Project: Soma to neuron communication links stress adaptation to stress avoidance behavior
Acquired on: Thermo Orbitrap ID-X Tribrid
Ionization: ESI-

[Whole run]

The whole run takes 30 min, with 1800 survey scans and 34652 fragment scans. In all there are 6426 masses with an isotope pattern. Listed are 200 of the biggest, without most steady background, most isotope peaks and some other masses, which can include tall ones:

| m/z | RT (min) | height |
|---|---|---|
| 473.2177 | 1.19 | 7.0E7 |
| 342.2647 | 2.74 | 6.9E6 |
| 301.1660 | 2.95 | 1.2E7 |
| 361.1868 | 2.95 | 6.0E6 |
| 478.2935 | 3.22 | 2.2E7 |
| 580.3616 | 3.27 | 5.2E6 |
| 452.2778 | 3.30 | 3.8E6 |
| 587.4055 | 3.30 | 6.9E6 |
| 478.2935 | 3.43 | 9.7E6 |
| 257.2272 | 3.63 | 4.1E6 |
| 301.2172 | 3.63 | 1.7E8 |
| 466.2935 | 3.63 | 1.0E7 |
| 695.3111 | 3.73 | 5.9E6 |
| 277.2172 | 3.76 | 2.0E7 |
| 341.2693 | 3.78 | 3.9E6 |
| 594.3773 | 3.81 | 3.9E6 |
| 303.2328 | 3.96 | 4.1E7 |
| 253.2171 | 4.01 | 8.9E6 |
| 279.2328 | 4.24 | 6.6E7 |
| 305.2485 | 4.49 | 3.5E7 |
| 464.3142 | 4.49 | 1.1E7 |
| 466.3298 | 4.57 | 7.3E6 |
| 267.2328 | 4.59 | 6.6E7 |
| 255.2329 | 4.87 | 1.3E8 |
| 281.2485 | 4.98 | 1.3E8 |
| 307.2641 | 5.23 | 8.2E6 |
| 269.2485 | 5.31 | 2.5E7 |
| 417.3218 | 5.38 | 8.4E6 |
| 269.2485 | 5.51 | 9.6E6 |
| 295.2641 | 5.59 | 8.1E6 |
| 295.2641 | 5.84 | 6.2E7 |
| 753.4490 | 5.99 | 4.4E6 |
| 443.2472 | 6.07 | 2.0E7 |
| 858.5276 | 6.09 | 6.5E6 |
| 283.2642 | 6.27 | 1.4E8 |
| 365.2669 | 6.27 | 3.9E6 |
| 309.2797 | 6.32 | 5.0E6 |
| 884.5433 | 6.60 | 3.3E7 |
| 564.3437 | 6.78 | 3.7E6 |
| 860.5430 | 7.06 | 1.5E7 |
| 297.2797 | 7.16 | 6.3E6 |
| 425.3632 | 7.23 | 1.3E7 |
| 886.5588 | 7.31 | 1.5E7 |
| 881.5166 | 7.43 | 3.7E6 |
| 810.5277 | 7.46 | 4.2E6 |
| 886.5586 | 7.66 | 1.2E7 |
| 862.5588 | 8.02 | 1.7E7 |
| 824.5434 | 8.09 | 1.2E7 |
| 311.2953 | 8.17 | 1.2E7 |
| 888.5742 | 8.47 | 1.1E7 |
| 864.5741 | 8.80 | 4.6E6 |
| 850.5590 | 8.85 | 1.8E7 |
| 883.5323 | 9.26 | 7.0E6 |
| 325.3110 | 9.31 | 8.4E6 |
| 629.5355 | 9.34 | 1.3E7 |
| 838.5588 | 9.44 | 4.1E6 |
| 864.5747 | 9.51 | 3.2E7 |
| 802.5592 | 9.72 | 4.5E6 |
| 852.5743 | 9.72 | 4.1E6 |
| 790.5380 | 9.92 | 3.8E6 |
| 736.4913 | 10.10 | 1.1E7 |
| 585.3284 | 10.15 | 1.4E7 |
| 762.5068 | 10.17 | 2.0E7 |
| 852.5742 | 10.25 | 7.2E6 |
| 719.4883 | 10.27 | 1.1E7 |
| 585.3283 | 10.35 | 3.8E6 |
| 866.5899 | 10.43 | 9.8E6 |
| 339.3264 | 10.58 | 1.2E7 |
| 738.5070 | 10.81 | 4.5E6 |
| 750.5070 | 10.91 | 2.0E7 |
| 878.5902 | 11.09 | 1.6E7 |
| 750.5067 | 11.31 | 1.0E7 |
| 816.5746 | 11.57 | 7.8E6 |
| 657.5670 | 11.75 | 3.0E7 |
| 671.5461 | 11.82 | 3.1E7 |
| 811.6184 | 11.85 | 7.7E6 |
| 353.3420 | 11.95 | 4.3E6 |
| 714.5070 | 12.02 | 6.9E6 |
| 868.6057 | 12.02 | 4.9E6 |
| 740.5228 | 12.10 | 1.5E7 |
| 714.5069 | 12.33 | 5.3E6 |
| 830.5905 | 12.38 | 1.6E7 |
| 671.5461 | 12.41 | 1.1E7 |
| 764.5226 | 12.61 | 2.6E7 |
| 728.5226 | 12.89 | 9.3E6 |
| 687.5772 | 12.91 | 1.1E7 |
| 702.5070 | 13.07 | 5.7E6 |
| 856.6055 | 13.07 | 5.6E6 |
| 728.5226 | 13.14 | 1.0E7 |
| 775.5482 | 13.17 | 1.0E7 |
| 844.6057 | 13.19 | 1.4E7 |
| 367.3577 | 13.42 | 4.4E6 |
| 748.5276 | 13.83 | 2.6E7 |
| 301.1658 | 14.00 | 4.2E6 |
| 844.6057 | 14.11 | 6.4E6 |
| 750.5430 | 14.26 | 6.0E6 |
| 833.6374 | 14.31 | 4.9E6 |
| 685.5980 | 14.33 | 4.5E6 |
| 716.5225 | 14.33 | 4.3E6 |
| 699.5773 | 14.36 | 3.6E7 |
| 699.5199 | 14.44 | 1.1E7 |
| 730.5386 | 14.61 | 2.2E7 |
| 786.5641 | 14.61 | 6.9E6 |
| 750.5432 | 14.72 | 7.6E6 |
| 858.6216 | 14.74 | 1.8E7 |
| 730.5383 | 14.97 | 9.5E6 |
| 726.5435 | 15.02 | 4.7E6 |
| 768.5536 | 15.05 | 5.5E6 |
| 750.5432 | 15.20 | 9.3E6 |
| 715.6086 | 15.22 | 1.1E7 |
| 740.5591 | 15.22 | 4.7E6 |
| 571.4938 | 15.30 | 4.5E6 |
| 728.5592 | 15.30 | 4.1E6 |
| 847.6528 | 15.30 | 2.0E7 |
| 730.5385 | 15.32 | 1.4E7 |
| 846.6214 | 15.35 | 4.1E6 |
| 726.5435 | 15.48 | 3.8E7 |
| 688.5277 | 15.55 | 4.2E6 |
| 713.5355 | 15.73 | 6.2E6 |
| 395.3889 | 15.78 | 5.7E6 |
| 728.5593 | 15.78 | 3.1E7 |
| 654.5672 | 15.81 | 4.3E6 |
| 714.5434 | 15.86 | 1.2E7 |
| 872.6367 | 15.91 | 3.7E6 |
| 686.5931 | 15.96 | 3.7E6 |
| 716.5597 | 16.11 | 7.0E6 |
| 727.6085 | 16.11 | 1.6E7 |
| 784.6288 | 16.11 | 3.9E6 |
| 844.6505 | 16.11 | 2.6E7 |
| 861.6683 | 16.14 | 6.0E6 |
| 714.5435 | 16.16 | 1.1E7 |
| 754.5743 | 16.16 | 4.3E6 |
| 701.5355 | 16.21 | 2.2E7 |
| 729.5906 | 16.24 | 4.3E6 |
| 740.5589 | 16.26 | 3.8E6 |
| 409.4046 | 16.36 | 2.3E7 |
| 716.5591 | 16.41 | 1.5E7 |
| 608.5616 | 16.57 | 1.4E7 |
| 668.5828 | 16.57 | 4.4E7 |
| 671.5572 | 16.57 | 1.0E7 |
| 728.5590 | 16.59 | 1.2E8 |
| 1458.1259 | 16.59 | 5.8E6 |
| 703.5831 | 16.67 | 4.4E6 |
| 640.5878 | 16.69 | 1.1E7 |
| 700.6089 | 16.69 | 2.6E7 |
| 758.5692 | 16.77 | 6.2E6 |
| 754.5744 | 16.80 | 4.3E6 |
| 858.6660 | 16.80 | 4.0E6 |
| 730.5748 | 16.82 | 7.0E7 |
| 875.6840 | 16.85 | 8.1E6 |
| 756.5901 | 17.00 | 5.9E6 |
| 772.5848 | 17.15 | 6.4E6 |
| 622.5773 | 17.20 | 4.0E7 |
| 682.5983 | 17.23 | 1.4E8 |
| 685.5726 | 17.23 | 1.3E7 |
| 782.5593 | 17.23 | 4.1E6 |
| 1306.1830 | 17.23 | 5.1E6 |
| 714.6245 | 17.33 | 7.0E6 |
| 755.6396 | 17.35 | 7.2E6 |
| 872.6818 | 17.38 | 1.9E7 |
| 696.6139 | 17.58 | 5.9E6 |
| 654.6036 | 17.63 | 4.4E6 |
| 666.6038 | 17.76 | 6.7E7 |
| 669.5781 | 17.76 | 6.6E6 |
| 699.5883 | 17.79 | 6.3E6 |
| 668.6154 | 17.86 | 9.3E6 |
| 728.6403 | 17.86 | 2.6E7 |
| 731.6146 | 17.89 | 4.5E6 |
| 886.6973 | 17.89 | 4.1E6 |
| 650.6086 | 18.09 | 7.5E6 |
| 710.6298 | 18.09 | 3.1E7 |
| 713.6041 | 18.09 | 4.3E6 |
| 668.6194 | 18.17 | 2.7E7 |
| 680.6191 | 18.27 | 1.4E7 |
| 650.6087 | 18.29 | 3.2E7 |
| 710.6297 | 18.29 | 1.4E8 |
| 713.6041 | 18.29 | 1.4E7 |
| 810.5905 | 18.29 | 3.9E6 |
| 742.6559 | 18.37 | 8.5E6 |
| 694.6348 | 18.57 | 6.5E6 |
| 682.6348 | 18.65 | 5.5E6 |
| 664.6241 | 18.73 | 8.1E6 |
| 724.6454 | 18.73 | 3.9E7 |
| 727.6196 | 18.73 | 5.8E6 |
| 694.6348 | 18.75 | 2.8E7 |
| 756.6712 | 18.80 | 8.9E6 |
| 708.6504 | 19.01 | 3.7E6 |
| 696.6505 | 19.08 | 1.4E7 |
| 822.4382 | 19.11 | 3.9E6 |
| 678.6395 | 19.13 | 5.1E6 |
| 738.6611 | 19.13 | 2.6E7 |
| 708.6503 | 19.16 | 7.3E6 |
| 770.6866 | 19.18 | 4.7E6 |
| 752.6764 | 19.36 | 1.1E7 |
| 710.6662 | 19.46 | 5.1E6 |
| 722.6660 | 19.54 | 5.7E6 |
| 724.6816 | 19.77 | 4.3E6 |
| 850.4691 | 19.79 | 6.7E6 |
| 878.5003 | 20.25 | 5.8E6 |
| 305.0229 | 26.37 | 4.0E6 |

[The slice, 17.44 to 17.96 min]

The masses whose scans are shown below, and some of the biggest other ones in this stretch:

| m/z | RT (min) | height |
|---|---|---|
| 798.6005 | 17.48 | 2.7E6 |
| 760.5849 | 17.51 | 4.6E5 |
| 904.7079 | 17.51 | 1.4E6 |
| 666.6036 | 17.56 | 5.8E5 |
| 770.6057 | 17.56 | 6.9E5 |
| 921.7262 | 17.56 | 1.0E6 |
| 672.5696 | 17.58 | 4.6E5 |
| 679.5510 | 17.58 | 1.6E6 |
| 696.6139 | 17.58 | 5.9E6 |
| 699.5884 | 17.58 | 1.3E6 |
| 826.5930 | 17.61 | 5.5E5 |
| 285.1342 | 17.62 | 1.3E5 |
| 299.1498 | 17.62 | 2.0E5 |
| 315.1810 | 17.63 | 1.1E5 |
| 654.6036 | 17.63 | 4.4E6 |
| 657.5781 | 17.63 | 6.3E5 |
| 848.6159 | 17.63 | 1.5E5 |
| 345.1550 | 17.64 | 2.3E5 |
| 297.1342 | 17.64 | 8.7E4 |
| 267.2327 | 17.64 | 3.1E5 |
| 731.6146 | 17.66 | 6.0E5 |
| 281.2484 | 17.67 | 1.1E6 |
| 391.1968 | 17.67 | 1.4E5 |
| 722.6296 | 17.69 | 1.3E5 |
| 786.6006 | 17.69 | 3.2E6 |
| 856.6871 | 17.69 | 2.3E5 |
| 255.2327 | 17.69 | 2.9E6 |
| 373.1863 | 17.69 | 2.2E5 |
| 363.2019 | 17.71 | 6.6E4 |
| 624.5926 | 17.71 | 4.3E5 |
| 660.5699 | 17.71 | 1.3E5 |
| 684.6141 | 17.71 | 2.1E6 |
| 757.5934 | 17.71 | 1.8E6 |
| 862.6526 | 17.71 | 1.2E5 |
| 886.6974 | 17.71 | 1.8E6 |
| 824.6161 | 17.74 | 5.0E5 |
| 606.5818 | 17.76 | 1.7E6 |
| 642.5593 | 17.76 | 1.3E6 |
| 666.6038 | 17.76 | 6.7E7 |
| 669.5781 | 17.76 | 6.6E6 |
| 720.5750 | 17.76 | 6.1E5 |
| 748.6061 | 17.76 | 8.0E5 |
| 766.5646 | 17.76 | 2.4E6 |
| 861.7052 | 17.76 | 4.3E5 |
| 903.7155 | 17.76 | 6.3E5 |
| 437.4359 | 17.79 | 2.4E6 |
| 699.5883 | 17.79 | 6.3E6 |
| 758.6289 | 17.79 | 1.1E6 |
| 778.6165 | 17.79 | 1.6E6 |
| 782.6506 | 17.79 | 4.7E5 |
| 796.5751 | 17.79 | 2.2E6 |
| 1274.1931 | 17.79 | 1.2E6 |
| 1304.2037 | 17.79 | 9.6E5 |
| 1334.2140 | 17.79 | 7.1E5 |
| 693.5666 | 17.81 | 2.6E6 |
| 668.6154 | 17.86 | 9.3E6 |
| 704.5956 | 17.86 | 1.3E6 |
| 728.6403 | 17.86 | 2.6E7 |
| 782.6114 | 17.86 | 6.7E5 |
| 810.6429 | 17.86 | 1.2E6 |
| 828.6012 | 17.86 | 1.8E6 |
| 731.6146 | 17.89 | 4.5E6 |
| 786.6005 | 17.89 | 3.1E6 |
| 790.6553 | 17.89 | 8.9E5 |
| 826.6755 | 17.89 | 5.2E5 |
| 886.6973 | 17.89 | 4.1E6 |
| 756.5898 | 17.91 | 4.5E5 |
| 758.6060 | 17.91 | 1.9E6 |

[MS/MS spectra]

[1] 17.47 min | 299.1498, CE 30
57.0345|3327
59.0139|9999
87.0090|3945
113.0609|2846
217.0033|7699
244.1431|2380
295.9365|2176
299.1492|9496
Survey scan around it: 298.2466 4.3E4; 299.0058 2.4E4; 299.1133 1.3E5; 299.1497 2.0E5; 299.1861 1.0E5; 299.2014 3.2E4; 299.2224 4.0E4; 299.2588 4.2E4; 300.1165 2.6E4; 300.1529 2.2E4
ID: The ion is C15H23O6-. This ion alone may not settle the call.
Assigned peaks: 299.1492: precursor; 113.0609: C6H9O2-; 87.0090: C3H3O3-; 59.0139: C2H3O2-; 57.0345: C3H5O-

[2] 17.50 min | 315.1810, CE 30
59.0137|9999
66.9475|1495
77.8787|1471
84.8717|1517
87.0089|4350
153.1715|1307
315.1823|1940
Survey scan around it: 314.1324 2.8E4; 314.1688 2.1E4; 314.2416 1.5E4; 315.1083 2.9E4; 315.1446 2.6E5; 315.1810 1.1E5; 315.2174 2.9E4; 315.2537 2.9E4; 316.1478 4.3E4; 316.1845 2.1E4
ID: Tentative composition C16H27O6-. The spectrum may be mixed.
Assigned peaks: 315.1823: precursor; 87.0089: C3H3O3-; 59.0137: C2H3O2-

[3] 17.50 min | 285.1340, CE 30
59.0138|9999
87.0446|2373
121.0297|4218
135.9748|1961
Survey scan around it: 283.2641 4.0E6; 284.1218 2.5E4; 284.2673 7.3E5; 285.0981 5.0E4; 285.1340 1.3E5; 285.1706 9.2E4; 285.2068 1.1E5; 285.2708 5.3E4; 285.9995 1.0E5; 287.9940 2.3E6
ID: The ion is C14H21O6-.
Assigned peaks: 121.0297: C7H5O2-; 87.0446: C4H7O2-; 59.0138: C2H3O2-

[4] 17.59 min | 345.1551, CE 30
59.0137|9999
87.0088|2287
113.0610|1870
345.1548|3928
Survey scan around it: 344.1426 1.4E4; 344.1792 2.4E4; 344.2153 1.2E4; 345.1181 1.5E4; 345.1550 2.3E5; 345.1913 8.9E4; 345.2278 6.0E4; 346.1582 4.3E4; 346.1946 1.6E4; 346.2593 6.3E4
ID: The ion is C16H25O8-.
Assigned peaks: 345.1548: precursor; 113.0610: C6H9O2-; 87.0088: C3H3O3-; 59.0137: C2H3O2-

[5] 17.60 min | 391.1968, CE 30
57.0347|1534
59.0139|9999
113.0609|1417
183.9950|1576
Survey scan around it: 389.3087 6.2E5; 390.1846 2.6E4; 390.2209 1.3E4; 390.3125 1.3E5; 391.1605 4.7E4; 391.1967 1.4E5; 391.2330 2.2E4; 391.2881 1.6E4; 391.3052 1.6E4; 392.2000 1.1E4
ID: Tentative composition C18H31O9-. A better scan would help confirm this. The spectrum may be mixed.
Assigned peaks: 113.0609: C6H9O2-; 59.0139: C2H3O2-; 57.0347: C3H5O-

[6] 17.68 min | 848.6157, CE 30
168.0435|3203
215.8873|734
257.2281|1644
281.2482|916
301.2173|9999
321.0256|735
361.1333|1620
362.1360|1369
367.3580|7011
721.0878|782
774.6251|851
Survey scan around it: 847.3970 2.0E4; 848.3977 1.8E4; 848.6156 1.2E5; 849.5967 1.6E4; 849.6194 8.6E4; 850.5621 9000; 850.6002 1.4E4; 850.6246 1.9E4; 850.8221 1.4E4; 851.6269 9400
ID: Likely formula C49H88NO8P ([M-H]-, ion C49H87NO8P-). Likely class: Glycerophospholipids.
Assigned peaks: 367.3580: C24H47O2-; 301.2173: C20H29O2-; 281.2482: C18H33O2-; 257.2281: C19H29-; 168.0435: C4H11NO4P-

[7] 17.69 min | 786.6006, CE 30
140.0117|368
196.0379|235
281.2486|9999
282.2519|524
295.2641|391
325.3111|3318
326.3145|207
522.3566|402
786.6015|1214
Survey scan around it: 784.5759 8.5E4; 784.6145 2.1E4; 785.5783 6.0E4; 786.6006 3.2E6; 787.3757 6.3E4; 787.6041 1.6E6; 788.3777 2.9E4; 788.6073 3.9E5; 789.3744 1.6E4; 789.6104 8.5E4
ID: [M-H]- of PE 18:1_21:0, C44H86NO8P (rule-based lipid annotation).
Assigned peaks: 786.6015: precursor; 522.3566: C26H53NO7P-; 325.3111: C21H41O2-; 281.2486: C18H33O2-

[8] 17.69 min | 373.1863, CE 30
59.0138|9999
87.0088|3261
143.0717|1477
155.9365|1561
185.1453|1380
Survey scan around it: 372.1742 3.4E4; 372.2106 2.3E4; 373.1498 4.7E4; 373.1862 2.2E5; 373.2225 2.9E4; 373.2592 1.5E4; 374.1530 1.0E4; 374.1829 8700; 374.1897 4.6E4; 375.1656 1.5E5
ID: Tentative composition C18H29O8-.
Assigned peaks: 143.0717: C7H11O3-; 87.0088: C3H3O3-; 59.0138: C2H3O2-

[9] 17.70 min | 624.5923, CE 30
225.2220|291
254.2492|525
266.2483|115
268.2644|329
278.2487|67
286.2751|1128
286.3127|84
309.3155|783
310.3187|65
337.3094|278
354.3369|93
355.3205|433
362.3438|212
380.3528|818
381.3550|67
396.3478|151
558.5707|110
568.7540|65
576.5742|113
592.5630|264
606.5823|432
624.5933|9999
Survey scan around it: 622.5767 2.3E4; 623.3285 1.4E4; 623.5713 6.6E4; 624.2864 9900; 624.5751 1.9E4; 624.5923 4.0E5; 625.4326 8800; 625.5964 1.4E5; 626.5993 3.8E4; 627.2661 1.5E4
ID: Likely formula C39H79NO4 ([M-H]-, ion C39H78NO4-). Likely class: Sphingolipids.
Assigned peaks: 624.5933: precursor; 606.5823: C39H76NO3- loss of H2O; 396.3478: C24H46NO3-; 380.3528: C24H46NO2-; 354.3369: C22H44NO2-; 309.3155: C21H41O-; 286.2751: C17H36NO2-; 278.2487: C18H32NO-; 268.2644: C17H34NO-; 266.2483: C17H32NO-; 254.2492: C16H32NO-; 225.2220: C15H29O-

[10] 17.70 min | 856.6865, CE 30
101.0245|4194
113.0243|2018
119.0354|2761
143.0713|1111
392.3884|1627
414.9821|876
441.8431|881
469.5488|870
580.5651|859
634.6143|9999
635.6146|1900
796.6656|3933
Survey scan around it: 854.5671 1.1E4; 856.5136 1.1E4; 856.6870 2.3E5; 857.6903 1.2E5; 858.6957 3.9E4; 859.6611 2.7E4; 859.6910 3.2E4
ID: Likely formula C47H91NO8 ([M+CH3COO]-, ion C49H94NO10-). Likely class: Sphingolipids.
Assigned peaks: 796.6656: C47H90NO8- loss of C2H4O2; 634.6143: C41H80NO3-; 143.0713: C7H11O3-; 119.0354: C4H7O4-; 113.0243: C5H5O3-; 101.0245: C4H5O3-

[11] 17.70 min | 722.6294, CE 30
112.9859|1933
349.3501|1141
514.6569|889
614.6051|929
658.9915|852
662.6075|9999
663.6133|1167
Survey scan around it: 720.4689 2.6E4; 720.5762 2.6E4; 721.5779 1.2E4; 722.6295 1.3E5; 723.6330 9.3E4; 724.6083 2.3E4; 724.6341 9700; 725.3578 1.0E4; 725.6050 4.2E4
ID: Tentatively the lipid Cer 42:2;O3 (C42H81NO4, [M+CH3COO]-). A better scan would help confirm this.
Assigned peaks: 662.6075: C42H80NO4- loss of C2H4O2

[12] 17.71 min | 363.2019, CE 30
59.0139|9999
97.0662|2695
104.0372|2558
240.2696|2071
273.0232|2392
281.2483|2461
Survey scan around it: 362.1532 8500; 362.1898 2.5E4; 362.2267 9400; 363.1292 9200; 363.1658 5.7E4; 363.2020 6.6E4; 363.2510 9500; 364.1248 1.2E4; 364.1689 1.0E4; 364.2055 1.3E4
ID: Tentative composition C17H31O8-. The spectrum may be mixed.
Assigned peaks: 97.0662: C6H9O-; 59.0139: C2H3O2-

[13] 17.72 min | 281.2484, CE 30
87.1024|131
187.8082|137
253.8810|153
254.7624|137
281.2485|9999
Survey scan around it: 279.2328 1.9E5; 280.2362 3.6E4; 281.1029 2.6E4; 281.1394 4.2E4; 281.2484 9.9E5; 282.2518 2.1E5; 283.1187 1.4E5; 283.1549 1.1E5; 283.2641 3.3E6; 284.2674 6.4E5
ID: Tentative composition C18H33O2-. A better scan would help confirm this.

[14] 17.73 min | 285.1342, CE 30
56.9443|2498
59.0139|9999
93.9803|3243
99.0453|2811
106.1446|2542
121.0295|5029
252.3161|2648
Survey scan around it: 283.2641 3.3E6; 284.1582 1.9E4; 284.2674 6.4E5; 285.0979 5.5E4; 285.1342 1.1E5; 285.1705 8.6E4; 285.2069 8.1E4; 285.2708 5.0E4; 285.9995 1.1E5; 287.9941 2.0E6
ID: The ion is C14H21O6-. A better scan would help confirm this. The spectrum may be mixed.
Assigned peaks: 121.0295: C7H5O2-; 99.0453: C5H7O2-; 59.0139: C2H3O2-

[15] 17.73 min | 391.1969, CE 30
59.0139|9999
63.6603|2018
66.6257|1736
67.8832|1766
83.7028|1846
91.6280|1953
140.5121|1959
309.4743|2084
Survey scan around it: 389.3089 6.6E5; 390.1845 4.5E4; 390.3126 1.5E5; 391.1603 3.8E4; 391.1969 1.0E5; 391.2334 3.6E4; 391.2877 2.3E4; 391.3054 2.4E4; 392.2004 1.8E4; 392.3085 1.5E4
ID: The ion is C18H31O9-. A better scan would help confirm this. Some main peaks are unassigned, so the spectrum may be mixed. The spectrum may be mixed.

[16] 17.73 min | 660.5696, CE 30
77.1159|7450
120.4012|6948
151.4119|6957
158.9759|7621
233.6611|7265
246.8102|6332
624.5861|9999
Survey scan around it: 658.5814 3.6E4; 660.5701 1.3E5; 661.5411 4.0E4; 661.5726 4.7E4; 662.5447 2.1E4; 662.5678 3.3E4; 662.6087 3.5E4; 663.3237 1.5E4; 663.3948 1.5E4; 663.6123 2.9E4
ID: Elutes with scan 9, and the two masses fit one molecule, C39H79NO4, as [M-H]- there and [M+Cl]- here. The ion is then C39H79ClNO4-.

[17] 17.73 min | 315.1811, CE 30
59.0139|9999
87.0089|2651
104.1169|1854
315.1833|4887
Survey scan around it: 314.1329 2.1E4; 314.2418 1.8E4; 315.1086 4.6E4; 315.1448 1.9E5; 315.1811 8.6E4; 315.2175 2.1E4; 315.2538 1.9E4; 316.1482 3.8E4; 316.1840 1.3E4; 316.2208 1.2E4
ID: Tentative composition C16H27O6-. The spectrum may be mixed.
Assigned peaks: 315.1833: precursor; 87.0089: C3H3O3-; 59.0139: C2H3O2-

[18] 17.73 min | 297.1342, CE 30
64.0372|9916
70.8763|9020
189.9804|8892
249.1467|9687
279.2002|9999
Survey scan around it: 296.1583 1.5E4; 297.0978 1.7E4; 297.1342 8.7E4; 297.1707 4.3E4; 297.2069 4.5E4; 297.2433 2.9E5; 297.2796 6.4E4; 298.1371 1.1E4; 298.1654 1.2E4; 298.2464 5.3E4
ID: Tentative composition C15H21O6-. A better scan would help confirm this. The spectrum may be mixed.

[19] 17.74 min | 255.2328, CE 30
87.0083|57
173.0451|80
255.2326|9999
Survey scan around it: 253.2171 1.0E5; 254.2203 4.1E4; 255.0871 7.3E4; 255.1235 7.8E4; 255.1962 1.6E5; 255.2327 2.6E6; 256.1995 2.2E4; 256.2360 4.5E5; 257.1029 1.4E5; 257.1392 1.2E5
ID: Tentative composition C16H31O2-. A better scan would help confirm this.

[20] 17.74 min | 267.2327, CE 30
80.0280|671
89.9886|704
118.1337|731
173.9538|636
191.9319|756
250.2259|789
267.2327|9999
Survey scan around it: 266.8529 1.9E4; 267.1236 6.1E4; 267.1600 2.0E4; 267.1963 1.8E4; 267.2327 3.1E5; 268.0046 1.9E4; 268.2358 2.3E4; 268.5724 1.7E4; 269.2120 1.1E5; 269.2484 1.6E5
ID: Tentative composition C17H31O2-. A better scan would help confirm this.

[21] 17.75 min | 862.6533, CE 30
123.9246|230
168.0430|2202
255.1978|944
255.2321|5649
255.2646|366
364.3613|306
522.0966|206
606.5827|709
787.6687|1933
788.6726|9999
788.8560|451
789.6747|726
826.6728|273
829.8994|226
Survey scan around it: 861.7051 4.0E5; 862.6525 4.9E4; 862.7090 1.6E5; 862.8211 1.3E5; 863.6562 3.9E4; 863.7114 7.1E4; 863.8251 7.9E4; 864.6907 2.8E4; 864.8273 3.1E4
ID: The ion is C47H93NO10P-. A better scan would help confirm this. The spectrum may be mixed.

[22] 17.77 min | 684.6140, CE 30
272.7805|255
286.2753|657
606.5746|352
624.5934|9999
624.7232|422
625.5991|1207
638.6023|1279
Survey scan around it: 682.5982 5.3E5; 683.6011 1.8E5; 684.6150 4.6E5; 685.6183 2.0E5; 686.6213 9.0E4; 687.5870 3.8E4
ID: Tentatively the lipid Cer 39:0;O3 (C39H79NO4, [M+CH3COO]-).
Assigned peaks: 624.5934: C39H78NO4- loss of C2H4O2; 286.2753: C17H36NO2-

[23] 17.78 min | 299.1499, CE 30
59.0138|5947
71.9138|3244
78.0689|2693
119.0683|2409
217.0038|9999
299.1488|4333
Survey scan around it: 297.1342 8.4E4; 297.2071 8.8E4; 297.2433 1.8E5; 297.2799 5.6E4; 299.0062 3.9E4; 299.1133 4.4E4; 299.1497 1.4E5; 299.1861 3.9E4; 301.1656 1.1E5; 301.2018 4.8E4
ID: Tentative composition C15H23O6-. This ion alone may not settle the call.

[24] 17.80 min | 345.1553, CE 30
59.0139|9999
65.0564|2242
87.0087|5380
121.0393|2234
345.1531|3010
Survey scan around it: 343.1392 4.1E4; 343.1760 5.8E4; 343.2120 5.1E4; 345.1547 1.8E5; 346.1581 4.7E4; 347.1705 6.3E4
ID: Tentative composition C16H25O8-.
Assigned peaks: 345.1531: precursor; 87.0087: C3H3O3-; 59.0139: C2H3O2-

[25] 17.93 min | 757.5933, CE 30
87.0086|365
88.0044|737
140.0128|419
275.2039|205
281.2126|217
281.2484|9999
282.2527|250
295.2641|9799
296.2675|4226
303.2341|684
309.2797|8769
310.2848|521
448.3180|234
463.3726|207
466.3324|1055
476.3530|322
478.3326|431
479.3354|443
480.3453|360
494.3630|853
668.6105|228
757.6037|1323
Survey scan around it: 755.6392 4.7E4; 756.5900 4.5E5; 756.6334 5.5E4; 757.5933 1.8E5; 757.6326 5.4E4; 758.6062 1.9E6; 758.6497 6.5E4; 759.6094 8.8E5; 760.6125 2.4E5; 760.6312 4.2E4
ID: [M-H]- of PE O-38:2, C43H84NO7P. What was isolated is the M+1 isotope of that ion.

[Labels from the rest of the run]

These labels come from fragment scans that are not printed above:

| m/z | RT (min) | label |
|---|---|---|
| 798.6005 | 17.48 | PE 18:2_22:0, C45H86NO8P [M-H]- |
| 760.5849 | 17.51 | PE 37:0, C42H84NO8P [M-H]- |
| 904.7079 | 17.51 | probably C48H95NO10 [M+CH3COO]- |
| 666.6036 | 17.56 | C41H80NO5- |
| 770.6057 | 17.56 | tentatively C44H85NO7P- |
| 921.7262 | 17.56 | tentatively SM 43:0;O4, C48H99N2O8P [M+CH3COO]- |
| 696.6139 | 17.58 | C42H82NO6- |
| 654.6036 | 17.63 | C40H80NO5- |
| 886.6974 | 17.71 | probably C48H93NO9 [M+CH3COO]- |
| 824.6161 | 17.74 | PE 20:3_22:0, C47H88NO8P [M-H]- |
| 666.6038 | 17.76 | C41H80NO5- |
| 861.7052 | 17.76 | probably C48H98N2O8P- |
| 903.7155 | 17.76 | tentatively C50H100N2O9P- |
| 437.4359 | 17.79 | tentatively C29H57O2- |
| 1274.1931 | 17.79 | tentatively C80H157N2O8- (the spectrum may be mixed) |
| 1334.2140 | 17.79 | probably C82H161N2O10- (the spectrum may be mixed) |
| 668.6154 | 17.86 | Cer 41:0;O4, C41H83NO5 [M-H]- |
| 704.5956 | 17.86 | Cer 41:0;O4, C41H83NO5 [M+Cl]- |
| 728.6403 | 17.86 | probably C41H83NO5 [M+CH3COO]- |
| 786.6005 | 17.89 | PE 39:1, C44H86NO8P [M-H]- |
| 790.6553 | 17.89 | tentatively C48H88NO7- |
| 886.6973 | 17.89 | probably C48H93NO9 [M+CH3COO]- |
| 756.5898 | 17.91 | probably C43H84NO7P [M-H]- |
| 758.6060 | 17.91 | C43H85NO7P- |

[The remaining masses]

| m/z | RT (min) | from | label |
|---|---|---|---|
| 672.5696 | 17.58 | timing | probably [M+Cl]- of the molecule that gives 696.6139 (C40H79NO4) |
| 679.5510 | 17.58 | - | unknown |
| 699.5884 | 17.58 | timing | probably [M+NO3]- of the molecule that gives 696.6139 (C40H79NO4) |
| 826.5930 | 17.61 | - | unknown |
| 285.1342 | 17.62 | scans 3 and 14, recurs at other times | C14H21O6- (perhaps background, or a peak's tail) |
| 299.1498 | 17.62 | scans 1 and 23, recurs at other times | probably C15H23O6- (perhaps background, or a peak's tail) |
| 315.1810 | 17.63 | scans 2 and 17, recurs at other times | tentatively C16H27O6- (the spectrum may be mixed) (perhaps background, or a peak's tail) |
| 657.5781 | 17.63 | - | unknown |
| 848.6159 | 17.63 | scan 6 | probably C49H88NO8P [M-H]- |
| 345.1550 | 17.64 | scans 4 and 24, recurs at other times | C16H25O8- (perhaps background, or a peak's tail) |
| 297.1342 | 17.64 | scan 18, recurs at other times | tentatively C15H21O6- (the spectrum may be mixed) (perhaps background, or a peak's tail) |
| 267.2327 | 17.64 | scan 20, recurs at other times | tentatively C17H31O2- (perhaps background, or a peak's tail) |
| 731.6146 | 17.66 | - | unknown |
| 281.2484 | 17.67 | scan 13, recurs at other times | tentatively C18H33O2- (perhaps background, or a peak's tail) |
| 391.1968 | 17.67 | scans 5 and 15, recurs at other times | tentatively C18H31O9- (the spectrum may be mixed) (perhaps background, or a peak's tail) |
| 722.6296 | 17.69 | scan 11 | tentatively Cer 42:2;O3, C42H81NO4 [M+CH3COO]- |
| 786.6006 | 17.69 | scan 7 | PE 18:1_21:0, C44H86NO8P [M-H]- |
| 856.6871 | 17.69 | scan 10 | probably C47H91NO8 [M+CH3COO]- |
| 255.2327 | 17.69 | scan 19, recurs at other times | tentatively C16H31O2- (perhaps background, or a peak's tail) |
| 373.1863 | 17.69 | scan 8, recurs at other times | tentatively C18H29O8- (perhaps background, or a peak's tail) |
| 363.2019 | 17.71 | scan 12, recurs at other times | tentatively C17H31O8- (the spectrum may be mixed) (perhaps background, or a peak's tail) |
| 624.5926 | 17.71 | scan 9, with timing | probably [M-H]- of the molecule that gives 684.6141 (tentatively Cer 39:0;O3) |
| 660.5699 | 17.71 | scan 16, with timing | probably [M+Cl]- of the molecule that gives 684.6141 (tentatively Cer 39:0;O3) |
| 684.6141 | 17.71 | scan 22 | tentatively Cer 39:0;O3, C39H79NO4 [M+CH3COO]- |
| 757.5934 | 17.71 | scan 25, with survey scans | probably an isotope peak of 756.5900 |
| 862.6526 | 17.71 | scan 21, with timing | probably C47H93NO10P- (the spectrum may be mixed), though it may just be [M+Cl]- of the molecule that gives 886.6974 (C48H93NO9) |
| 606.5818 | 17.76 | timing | probably [M-H]- of the molecule that gives 666.6038 (C39H77NO3) |
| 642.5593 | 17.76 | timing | probably [M+Cl]- of the molecule that gives 666.6038 (C39H77NO3) |
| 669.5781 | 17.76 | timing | probably [M+NO3]- of the molecule that gives 666.6038 (C39H77NO3) |
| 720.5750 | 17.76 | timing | probably [M+CF3COO]- of the molecule that gives 666.6038 (C39H77NO3) |
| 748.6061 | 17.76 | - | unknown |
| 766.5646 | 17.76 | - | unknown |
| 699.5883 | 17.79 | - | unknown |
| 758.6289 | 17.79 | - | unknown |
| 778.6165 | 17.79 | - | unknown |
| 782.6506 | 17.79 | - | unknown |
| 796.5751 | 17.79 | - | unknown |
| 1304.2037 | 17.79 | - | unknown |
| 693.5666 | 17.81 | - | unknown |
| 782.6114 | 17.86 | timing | probably [M+CF3COO]- of the molecule that gives 668.6154 (Cer 41:0;O4) |
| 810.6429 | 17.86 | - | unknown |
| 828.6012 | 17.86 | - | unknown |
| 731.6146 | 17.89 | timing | probably [M+NO3]- of the molecule that gives 704.5956 (Cer 41:0;O4) |
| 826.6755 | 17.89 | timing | probably [M-H]- of the molecule that gives 886.6973 (C48H93NO9) |

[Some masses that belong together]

- At 17.58 min, 3 masses probably come from one molecule, C40H79NO4: 696.6139 [M+CH3COO]-, 672.5696 [M+Cl]- and 699.5884 [M+NO3]-.
- At 17.71 min, 3 masses probably come from one molecule, tentatively Cer 39:0;O3 (C39H79NO4): 684.6141 [M+CH3COO]-, 624.5926 [M-H]- and 660.5699 [M+Cl]-.
- At 17.76 min, 5 masses probably come from one molecule, C39H77NO3: 666.6038 [M+CH3COO]-, 606.5818 [M-H]-, 642.5593 [M+Cl]-, 669.5781 [M+NO3]- and 720.5750 [M+CF3COO]-.
- At 17.86 min, 2 masses probably come from one molecule, Cer 41:0;O4 (C41H83NO5): 668.6154 [M-H]- and 782.6114 [M+CF3COO]-.
- At 17.86 min, 2 masses probably come from one molecule, Cer 41:0;O4 (C41H83NO5): 704.5956 [M+Cl]- and 731.6146 [M+NO3]-.
- At 17.89 min, 2 masses probably come from one molecule, C48H93NO9: 886.6973 [M+CH3COO]- and 826.6755 [M-H]-.